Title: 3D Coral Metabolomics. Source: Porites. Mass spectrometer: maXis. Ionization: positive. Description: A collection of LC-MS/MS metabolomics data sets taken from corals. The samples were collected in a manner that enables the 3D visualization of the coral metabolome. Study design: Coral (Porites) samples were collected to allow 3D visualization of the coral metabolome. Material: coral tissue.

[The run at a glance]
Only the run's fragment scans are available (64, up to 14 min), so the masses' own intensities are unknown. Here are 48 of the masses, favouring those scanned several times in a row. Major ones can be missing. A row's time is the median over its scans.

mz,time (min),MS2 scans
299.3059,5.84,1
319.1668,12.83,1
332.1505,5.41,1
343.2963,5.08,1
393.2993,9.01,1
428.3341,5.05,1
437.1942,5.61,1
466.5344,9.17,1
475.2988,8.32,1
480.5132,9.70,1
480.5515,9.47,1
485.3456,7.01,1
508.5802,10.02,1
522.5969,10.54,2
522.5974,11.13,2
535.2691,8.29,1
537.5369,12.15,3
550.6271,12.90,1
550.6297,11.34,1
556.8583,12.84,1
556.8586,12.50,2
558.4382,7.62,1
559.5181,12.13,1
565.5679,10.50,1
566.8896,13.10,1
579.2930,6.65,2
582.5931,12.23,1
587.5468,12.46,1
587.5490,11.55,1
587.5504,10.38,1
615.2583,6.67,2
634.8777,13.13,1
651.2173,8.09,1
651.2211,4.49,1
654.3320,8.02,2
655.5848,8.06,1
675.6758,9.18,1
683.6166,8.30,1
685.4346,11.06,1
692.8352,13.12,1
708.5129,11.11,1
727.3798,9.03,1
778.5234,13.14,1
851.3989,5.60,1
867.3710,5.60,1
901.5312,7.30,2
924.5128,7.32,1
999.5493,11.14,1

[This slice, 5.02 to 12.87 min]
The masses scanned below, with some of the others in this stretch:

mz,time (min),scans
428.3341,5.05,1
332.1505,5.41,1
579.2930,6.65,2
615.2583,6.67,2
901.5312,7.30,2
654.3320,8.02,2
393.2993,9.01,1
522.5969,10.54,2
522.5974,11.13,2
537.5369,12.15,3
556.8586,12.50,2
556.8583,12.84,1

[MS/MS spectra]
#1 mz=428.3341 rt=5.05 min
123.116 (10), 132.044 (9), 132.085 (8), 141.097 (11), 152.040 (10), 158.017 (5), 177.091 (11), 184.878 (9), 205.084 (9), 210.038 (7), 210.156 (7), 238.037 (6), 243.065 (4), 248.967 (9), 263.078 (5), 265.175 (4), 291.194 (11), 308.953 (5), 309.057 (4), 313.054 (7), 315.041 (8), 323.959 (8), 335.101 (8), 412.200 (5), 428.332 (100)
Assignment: Best ion formula, uncertain: C22H47NNaO5+. Another ion of the same compound would help confirm this.

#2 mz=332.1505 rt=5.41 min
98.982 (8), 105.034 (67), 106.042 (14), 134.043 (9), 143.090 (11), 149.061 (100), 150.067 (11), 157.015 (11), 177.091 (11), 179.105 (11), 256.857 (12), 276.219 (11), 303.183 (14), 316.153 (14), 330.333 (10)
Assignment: [M+NH4]+ of C18H18O5; probably Diethylene glycol dibenzoate, O=C(OCCOCCOC(=O)c1ccccc1)c1ccccc1 or a near isomer. Estimated probability 0.87. Class: Benzene and substituted derivatives.
Peak formulas, by exact mass:
m/z 105.034 C7H5O+
m/z 149.061 C9H9O2+
m/z 177.091 C11H13O2+
Chance of each structure for C18H18O5 [M+NH4]+:
46% Diethylene glycol dibenzoate, O=C(OCCOCCOC(=O)c1ccccc1)c1ccccc1
54% other

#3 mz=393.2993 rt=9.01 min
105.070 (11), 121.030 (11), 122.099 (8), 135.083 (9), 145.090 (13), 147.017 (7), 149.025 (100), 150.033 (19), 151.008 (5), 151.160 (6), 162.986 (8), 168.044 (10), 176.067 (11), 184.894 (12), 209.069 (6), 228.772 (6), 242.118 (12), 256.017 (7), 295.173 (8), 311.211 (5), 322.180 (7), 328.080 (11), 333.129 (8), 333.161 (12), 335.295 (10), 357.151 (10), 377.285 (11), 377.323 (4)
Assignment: Best ion formula, uncertain: C24H41O4+. Some main peaks are unassigned, so the spectrum may be mixed.

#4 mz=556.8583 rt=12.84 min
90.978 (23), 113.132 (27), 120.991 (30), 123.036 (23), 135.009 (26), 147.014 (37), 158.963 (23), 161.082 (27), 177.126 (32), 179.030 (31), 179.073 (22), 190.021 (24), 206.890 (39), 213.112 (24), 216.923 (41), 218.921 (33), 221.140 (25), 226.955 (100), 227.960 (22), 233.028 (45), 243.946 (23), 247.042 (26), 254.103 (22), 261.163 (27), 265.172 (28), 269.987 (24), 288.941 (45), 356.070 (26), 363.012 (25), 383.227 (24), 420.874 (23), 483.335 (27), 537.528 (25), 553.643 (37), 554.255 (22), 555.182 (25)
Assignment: Tentative formulas, best first: C10H13BrCl2KN2O13+ 0.60. If right, neutral C10H13BrCl2N2O13, [M+K]+. If C10H13BrCl2KN2O13+: assigned ions: 243.946 C4H7BrNO6+, 233.028 C8H9O8+, 179.030 C4H7N2O6+. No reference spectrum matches.

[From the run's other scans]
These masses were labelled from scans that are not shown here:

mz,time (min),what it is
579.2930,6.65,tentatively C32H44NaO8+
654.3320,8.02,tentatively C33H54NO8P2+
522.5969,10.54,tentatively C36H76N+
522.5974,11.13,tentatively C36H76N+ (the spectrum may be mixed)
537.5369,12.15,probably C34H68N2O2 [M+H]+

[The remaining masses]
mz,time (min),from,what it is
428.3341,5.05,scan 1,tentatively C22H47NNaO5+
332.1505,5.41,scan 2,"likely Diethylene glycol dibenzoate or an isomer, C18H18O5 [M+NH4]+, usually a lab contaminant"
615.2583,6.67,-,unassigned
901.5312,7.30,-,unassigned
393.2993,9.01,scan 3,tentatively C24H41O4+ (the spectrum may be mixed)
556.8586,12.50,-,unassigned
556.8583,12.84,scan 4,unassigned